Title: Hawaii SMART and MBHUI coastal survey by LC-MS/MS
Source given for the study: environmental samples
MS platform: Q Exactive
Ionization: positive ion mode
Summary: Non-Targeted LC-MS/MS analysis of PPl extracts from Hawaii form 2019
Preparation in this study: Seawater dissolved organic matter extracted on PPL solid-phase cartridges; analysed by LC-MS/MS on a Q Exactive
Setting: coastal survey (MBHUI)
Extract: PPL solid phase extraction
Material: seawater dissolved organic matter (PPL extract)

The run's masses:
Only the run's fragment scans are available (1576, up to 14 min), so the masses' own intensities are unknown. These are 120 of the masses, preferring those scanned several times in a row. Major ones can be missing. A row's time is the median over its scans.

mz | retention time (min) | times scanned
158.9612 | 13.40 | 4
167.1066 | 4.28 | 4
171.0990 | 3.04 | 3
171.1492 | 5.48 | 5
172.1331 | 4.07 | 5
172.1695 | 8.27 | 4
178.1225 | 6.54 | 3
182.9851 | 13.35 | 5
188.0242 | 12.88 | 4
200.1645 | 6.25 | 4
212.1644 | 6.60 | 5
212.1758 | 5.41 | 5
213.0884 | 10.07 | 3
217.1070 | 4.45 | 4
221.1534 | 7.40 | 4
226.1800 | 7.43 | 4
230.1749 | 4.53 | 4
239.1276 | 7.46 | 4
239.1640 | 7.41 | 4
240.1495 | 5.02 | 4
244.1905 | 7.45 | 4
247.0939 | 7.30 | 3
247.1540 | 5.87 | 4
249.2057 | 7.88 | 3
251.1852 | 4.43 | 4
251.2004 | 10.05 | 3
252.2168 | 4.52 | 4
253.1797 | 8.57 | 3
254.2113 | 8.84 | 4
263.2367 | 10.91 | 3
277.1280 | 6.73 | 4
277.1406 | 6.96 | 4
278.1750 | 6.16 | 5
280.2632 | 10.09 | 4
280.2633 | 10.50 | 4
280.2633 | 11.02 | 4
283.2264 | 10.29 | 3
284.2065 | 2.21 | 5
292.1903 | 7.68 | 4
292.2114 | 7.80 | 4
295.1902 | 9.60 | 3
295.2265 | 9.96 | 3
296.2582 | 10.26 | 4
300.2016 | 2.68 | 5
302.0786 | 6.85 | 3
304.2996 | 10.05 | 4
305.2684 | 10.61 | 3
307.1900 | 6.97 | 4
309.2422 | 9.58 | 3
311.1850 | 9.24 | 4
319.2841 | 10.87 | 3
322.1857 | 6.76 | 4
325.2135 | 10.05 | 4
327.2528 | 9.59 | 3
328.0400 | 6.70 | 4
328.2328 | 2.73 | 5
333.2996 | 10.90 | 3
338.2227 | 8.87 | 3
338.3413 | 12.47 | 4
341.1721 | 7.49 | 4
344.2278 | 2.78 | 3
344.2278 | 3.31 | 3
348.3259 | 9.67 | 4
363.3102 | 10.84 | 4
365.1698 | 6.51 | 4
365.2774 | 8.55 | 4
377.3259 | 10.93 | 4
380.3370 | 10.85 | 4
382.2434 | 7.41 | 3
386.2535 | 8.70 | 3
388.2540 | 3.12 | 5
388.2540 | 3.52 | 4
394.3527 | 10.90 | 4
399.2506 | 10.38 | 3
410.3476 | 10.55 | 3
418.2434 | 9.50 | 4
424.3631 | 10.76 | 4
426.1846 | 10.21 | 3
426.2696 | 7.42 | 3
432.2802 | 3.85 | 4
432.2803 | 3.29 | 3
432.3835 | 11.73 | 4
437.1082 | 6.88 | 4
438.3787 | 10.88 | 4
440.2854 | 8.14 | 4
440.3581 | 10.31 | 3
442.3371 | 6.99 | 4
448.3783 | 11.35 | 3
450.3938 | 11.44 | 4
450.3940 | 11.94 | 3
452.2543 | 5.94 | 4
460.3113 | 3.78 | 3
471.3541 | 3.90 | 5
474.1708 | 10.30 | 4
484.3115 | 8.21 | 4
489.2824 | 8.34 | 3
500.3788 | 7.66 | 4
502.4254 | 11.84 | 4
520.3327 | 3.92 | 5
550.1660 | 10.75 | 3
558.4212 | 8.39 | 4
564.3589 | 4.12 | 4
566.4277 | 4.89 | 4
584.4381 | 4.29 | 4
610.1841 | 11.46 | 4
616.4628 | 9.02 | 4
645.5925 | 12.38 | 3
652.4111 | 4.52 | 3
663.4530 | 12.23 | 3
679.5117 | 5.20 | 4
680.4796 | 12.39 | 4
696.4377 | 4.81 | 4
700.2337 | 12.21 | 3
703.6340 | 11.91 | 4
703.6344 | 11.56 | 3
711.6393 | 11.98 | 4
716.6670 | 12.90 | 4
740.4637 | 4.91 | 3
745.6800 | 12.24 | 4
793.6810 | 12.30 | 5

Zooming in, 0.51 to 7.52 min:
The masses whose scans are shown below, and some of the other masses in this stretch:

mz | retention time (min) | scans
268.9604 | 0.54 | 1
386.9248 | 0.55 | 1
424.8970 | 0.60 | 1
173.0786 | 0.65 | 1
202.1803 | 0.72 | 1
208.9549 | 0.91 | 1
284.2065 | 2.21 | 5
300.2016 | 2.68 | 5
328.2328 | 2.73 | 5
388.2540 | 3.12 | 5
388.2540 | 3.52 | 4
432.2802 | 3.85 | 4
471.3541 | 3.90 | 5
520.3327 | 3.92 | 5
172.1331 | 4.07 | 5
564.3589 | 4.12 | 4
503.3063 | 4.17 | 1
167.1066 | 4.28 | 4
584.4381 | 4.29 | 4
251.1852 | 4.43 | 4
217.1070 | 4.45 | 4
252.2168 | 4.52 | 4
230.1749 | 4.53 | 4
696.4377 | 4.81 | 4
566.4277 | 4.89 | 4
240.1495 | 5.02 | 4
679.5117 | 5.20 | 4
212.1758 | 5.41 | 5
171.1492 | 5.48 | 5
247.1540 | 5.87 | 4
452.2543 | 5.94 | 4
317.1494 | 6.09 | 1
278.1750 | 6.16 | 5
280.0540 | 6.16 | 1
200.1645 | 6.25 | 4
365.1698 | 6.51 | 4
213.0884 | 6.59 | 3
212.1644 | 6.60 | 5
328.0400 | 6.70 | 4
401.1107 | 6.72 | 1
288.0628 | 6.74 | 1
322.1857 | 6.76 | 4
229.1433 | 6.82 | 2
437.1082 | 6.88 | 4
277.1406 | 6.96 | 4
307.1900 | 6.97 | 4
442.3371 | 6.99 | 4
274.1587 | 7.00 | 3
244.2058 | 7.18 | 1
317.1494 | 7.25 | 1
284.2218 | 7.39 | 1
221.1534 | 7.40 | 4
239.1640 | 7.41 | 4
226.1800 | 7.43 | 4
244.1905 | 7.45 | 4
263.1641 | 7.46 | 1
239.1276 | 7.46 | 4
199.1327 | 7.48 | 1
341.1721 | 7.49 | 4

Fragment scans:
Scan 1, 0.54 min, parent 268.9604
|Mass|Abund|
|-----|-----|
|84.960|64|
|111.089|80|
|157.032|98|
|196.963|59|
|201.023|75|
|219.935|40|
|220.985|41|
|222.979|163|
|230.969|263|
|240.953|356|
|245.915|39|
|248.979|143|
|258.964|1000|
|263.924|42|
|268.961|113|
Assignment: Reads as inorganic or metal-containing ion.

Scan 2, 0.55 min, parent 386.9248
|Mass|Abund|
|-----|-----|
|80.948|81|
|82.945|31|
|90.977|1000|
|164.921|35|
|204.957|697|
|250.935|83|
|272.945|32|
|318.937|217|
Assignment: Reads as inorganic or metal-containing ion.

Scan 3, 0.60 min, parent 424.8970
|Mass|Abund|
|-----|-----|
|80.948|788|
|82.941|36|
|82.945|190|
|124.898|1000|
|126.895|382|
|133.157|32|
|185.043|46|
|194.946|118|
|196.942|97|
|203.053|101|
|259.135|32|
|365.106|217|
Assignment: Reads as inorganic or metal-containing ion.

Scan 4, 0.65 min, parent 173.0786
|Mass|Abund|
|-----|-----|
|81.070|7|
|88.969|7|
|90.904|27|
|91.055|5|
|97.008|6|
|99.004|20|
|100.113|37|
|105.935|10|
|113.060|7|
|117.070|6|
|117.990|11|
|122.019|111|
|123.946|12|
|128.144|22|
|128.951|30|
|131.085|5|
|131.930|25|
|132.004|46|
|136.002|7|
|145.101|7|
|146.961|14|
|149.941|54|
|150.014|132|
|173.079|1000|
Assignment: Best ion formula, uncertain: C6H14NaO4+. The call may need more than this one scan.

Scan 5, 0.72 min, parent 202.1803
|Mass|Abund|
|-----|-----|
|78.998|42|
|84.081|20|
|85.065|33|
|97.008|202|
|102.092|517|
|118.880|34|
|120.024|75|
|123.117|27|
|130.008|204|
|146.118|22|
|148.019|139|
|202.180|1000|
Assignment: Ion formula C11H24NO2+; adduct and structure open.

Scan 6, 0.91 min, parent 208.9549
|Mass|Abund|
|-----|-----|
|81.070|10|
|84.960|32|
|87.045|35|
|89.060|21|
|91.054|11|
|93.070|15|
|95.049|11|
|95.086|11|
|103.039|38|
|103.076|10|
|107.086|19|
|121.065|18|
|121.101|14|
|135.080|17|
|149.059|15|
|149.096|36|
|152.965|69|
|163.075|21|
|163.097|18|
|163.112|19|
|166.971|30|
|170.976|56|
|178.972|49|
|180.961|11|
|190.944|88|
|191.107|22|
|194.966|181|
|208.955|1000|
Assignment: Precursor loses H2O to 190.944. No formula scored well. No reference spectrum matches.

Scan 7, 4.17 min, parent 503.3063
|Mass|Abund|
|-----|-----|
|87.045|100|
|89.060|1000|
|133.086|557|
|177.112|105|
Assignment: Likely undecaethylene glycol, OCCOCCOCCOCCOCCOCCOCCOCCOCCOCCOCCO (C22H46O12, [M+H]+). Likely class: Organooxygen compounds.
Annotated peaks:
  87.045 C4H7O2+
  89.060 C4H9O2+ (piece *CCOCCO)
  133.086 C6H13O3+ (piece *CCOCCOCCO)
  177.112 C8H17O4+ (piece *CCOCCOCCOCCO)
Chance of each structure for C22H46O12 [M+H]+:
  0.86 undecaethylene glycol, OCCOCCOCCOCCOCCOCCOCCOCCOCCOCCOCCO
  0.14 not listed

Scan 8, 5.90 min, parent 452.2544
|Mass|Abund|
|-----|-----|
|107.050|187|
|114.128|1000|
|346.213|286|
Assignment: Ion C26H34N3O4+, likely [M+H]+ of C26H33N3O4; structure open. Likely class: Carboxylic acids and derivatives.
Annotated peaks:
  107.050 C7H7O+
  114.128 C7H16N+
  346.213 C19H28N3O3+

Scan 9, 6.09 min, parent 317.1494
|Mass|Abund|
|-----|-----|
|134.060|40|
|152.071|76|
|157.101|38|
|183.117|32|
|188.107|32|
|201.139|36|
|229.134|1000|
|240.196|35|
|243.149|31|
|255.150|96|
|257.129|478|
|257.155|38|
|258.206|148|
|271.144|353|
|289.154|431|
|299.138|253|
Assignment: Ion C17H21N2O4+, likely [M+H]+ of C17H20N2O4; structure open. Likely class: Tetrapyrroles and derivatives.
Annotated peaks:
  134.060 C8H8NO+
  152.071 C8H10NO2+
  229.134 C14H17N2O+ (C3H4O3 lost)
  255.150 C16H19N2O+ (CH2O3 lost)
  257.129 C15H17N2O2+ (C2H4O2 lost)
  271.144 C16H19N2O2+ (CH2O2 lost)
Chance of each structure for C17H20N2O4 [M+H]+:
  0.11 CCC1=C(C)C(=O)NC1=Cc1[nH]c(C=O)c(CCC(=O)O)c1C (in silico)
  0.05 CCC1=C(C)C(=Cc2[nH]c(C=O)c(CCC(=O)O)c2C)NC1=O (in silico)
  0.84 not listed

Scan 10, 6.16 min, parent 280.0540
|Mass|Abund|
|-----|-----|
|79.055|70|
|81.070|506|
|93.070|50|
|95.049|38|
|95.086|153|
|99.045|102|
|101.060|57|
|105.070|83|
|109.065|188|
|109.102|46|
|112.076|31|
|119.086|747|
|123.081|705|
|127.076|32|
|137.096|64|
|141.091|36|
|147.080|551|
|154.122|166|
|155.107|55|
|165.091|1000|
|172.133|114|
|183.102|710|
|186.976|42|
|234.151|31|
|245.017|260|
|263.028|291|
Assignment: Ion C10H19BrNO3+, likely [M+NH4]+ of C10H15BrO3; structure open.
Annotated peaks:
  79.055 C6H7+
  81.070 C6H9+
  93.070 C7H9+
  95.086 C7H11+
  99.045 C5H7O2+
  101.060 C5H9O2+
  105.070 C8H9+
  109.065 C7H9O+
  109.102 C8H13+
  119.086 C9H11+
  123.081 C8H11O+
  137.096 C9H13O+
  147.080 C10H11O+
  154.122 C9H16NO+
  155.107 C9H15O2+
  172.133 C9H18NO2+
  186.976 C7H8BrO+
  263.028 C10H16BrO3+ (NH3 lost)

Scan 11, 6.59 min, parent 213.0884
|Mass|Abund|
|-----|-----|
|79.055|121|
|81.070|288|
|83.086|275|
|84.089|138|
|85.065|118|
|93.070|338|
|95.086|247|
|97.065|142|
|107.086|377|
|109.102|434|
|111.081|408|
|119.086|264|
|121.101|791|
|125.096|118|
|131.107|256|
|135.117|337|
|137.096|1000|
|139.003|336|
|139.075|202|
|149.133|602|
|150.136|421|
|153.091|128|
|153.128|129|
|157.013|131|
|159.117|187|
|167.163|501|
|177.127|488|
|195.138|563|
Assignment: Low-mass fragments fit 137.096 C9H13O+, 131.107 C7H15O2+, 125.096 C8H13O+, 119.086 C9H11+, 111.081 C7H11O+, 109.102 C8H13+, 107.086 C8H11+, 97.065 C6H9O+, 95.086 C7H11+, 93.070 C7H9+, 85.065 C5H9O+, 83.086 C6H11+, 81.070 C6H9+, 79.055 C6H7+. No formula scored well. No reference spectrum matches.

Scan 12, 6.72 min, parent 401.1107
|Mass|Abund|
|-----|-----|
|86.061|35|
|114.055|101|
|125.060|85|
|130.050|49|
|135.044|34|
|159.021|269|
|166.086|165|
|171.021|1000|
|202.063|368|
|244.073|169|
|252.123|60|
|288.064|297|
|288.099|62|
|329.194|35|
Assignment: Candidate ion formulas, none certain: C16H22N2O8P+, score 0.65. Top candidate: [M+H]+ of C16H21N2O8P. Under C16H22N2O8P+: assigned ions: 288.064 C11H15NO6P+, 252.123 C13H18NO4+, 244.073 C10H15NO4P+, 202.063 C8H13NO3P+, 171.021 C7H8O3P+, 166.086 C9H12NO2+, 159.021 C6H8O3P+, 130.050 C5H8NO3+, 125.060 C7H9O2+, 114.055 C5H8NO2+. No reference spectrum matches.

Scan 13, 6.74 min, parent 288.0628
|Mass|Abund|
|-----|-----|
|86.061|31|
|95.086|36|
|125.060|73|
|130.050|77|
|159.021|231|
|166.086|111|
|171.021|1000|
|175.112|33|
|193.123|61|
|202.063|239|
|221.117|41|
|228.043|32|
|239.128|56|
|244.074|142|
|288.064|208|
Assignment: Precursor loses CO2 to 244.074, C3H2O3 to 202.063, C5H7NO3 to 159.021. Candidate ion formulas, none certain: C11H15NO6P+, score 0.68. Top candidate: [M+H]+ of C11H14NO6P. Under C11H15NO6P+: fragments: 244.074 C10H15NO4P+, 202.063 C8H13NO3P+, 171.021 C7H8O3P+, 166.086 C9H12NO2+, 159.021 C6H8O3P+, 130.050 C5H8NO3+, 125.060 C7H9O2+. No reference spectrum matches.

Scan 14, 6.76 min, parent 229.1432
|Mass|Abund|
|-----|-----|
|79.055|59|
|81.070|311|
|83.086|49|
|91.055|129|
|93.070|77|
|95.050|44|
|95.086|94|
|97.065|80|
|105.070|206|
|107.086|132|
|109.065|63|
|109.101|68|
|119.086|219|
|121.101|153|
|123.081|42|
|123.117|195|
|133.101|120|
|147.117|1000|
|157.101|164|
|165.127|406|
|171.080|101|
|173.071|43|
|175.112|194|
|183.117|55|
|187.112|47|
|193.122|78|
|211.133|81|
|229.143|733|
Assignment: Likely the lipid FA 12:2;O2 (C12H20O4, [M+H]+).
Annotated peaks:
  79.055 C6H7+
  81.070 C6H9+
  83.086 C6H11+
  91.055 C7H7+
  93.070 C7H9+
  95.050 C6H7O+
  95.086 C7H11+
  97.065 C6H9O+
  105.070 C8H9+
  107.086 C8H11+
  109.065 C7H9O+
  109.101 C8H13+
  119.086 C9H11+
  123.081 C8H11O+
  123.117 C9H15+
  133.101 C10H13+
  147.117 C11H15+
  157.101 C12H13+
  165.127 C11H17O+ (CH2O2 + H2O lost)
  175.112 C12H15O+ (3 H2O lost)
  193.122 C12H17O2+ (2 H2O lost)
  211.133 C12H19O3+ (H2O lost)
  229.143 C12H21O4+ (precursor)

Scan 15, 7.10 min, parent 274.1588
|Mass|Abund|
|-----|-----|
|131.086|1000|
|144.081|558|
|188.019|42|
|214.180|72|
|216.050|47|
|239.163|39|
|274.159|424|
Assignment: Candidate ion formulas, none certain: C20H20N+, score 0.95. Top candidate: [M+H]+ of C20H19N. Under C20H20N+: assigned product ions: 144.081 C10H10N+, 131.086 C10H11+. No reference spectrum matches.

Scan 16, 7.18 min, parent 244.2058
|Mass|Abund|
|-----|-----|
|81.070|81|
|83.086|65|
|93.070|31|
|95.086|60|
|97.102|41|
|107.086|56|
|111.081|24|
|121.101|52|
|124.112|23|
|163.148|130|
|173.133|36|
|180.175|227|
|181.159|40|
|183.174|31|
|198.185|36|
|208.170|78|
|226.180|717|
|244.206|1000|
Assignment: Low-mass fragments fit 107.086 C8H11+, 97.102 C7H13+, 95.086 C7H11+, 83.086 C6H11+, 81.070 C6H9+. No formula scored well. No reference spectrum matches.

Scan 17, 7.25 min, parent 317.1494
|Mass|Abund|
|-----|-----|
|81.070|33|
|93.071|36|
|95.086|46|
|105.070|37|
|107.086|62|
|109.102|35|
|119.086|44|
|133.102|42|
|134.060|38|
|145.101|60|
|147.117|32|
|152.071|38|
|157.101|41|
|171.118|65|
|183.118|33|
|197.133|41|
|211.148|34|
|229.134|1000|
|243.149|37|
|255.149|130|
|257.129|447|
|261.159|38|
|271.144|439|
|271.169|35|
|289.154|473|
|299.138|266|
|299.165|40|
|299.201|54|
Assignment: Ion C17H21N2O4+, likely [M+H]+ of C17H20N2O4; structure open. Likely class: Tetrapyrroles and derivatives.
Annotated peaks:
  95.086 C7H11+
  107.086 C8H11+
  119.086 C9H11+
  133.102 C10H13+
  145.101 C11H13+
  157.101 C12H13+
  171.118 C13H15+
  197.133 C15H17+
  229.134 C14H17N2O+ (C3H4O3 lost)
  255.149 C16H19N2O+ (CH2O3 lost)
  257.129 C15H17N2O2+ (C2H4O2 lost)
  271.144 C16H19N2O2+ (CH2O2 lost)
Chance of each structure for C17H20N2O4 [M+H]+:
  0.11 CCC1=C(C)C(=O)NC1=Cc1[nH]c(C=O)c(CCC(=O)O)c1C (in silico)
  0.05 CCC1=C(C)C(=Cc2[nH]c(C=O)c(CCC(=O)O)c2C)NC1=O (in silico)
  0.84 not listed

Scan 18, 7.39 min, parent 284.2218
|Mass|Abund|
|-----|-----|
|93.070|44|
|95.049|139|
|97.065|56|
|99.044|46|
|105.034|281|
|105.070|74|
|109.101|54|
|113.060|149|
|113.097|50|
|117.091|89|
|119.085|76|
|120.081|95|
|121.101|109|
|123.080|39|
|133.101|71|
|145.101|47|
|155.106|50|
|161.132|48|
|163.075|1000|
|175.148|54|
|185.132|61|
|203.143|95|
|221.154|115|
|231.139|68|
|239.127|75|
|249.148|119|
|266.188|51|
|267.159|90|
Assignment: Ion C16H30NO3+, likely [M+NH4]+ of C16H26O3; structure open.

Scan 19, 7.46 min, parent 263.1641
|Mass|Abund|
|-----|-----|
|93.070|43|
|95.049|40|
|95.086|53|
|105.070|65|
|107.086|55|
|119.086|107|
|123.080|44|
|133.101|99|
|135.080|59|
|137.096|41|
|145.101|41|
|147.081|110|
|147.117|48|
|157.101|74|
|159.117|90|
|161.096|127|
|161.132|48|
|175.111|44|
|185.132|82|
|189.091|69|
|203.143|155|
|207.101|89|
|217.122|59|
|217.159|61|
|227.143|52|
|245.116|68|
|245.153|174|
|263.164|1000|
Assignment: Ion formula C16H23O3+; adduct and structure open.
Annotated peaks:
  93.070 C7H9+
  95.049 C6H7O+
  95.086 C7H11+
  105.070 C8H9+
  107.086 C8H11+
  119.086 C9H11+
  123.080 C8H11O+
  133.101 C10H13+
  135.080 C9H11O+
  137.096 C9H13O+
  145.101 C11H13+
  147.081 C10H11O+
  147.117 C11H15+
  157.101 C12H13+
  159.117 C12H15+
  161.096 C11H13O+
  161.132 C12H17+
  175.111 C12H15O+ (C4H8O2 lost)
  185.132 C14H17+ (C2H6O3 lost)
  189.091 C12H13O2+ (C4H10O lost)
  203.143 C14H19O+ (C2H4O2 lost)
  207.101 C12H15O3+ (C4H8 lost)
  217.122 C14H17O2+ (C2H6O lost)
  217.159 C15H21O+ (CH2O2 lost)
  227.143 C16H19O+ (2 H2O lost)
  263.164 C16H23O3+ (precursor)

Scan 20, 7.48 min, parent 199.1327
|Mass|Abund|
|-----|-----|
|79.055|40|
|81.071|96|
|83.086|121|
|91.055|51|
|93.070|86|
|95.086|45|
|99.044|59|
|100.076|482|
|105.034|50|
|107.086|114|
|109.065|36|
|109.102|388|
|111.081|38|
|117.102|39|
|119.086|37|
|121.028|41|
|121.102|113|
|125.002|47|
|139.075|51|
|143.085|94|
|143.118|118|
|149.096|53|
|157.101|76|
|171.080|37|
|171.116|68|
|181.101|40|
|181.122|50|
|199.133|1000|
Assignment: Ion C11H19O3+, likely [M+H]+ of C11H18O3; structure open.
Annotated peaks:
  79.055 C6H7+
  81.071 C6H9+
  83.086 C6H11+
  91.055 C7H7+
  93.070 C7H9+
  95.086 C7H11+
  99.044 C5H7O2+
  105.034 C7H5O+
  107.086 C8H11+ (C3H8O3 lost)
  109.065 C7H9O+ (C4H10O2 lost)
  109.102 C8H13+ (C3H6O3 lost)
  111.081 C7H11O+ (C4H8O2 lost)
  119.086 C9H11+
  139.075 C8H11O2+ (C3H8O lost)
  149.096 C10H13O+
  181.122 C11H17O2+ (H2O lost)
  199.133 C11H19O3+ (precursor)

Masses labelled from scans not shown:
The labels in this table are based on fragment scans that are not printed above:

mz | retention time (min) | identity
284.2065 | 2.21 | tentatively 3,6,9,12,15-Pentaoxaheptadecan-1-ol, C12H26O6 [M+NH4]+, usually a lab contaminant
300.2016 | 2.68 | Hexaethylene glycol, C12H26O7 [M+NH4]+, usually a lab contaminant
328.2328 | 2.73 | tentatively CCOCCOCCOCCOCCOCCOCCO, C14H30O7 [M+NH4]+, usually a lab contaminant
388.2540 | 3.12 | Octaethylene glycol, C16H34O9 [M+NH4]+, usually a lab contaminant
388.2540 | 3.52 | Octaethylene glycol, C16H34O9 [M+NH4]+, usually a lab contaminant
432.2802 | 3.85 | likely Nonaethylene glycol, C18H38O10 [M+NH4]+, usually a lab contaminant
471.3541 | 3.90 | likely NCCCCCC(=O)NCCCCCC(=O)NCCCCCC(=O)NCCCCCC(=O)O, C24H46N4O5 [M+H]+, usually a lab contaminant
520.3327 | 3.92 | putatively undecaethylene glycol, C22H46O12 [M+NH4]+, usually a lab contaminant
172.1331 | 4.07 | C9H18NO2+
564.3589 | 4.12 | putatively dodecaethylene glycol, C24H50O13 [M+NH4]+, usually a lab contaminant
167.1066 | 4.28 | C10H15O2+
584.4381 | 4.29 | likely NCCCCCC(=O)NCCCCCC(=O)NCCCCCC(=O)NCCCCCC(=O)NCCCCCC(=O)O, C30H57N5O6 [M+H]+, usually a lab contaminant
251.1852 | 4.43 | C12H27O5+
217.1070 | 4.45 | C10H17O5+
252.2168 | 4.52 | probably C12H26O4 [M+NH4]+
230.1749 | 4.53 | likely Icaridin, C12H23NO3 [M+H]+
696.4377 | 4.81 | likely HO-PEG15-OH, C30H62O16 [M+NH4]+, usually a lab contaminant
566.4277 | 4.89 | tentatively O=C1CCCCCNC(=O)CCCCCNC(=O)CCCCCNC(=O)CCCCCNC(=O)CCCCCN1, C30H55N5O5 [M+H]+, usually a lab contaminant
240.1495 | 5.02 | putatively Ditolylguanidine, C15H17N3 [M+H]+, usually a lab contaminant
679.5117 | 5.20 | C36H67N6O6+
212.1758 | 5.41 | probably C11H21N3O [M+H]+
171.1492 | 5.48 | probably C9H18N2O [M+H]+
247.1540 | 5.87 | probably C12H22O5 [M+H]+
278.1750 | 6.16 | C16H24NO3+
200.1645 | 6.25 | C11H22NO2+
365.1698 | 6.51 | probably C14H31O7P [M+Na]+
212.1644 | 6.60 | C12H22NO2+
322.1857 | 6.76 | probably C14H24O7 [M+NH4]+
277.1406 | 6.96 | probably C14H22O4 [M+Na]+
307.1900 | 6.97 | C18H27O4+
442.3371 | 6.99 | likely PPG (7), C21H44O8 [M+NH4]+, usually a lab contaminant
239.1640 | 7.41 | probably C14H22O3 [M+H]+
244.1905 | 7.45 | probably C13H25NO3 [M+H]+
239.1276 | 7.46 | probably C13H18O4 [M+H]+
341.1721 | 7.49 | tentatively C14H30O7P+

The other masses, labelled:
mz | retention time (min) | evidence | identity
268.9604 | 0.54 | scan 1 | probably an inorganic or metal-containing ion
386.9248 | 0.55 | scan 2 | probably an inorganic or metal-containing ion
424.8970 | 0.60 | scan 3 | probably an inorganic or metal-containing ion
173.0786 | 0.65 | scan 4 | tentatively C6H14NaO4+
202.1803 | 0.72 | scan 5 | probably C11H24NO2+
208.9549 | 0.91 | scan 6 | unlabelled
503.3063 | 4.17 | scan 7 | likely undecaethylene glycol, C22H46O12 [M+H]+, usually a lab contaminant
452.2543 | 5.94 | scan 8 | probably C26H33N3O4 [M+H]+
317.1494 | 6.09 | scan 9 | probably C17H20N2O4 [M+H]+
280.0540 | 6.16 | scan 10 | probably C10H15BrO3 [M+NH4]+
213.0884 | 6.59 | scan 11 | unlabelled
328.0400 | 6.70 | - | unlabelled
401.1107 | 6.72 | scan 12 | unlabelled
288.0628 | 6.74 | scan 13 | unlabelled
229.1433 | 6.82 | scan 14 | likely FA 12:2;O2, C12H20O4 [M+H]+
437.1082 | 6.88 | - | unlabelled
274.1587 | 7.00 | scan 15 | unlabelled
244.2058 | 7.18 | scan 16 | unlabelled
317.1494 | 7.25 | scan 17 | probably C17H20N2O4 [M+H]+
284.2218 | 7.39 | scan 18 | probably C16H26O3 [M+NH4]+
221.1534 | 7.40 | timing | probably [M+H-H2O]+ of the molecule that gives 239.1640 (C14H22O3)
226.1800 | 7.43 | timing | probably [M+H-H2O]+ of the molecule that gives 244.1905 (C13H25NO3)
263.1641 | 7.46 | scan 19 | C16H23O3+
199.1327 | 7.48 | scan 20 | probably C11H18O3 [M+H]+

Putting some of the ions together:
- At 7.41 min, 2 masses probably come from one molecule, C14H22O3: 239.1640 [M+H]+ and 221.1534 [M+H-H2O]+.
- At 7.45 min, 2 masses probably come from one molecule, C13H25NO3: 244.1905 [M+H]+ and 226.1800 [M+H-H2O]+.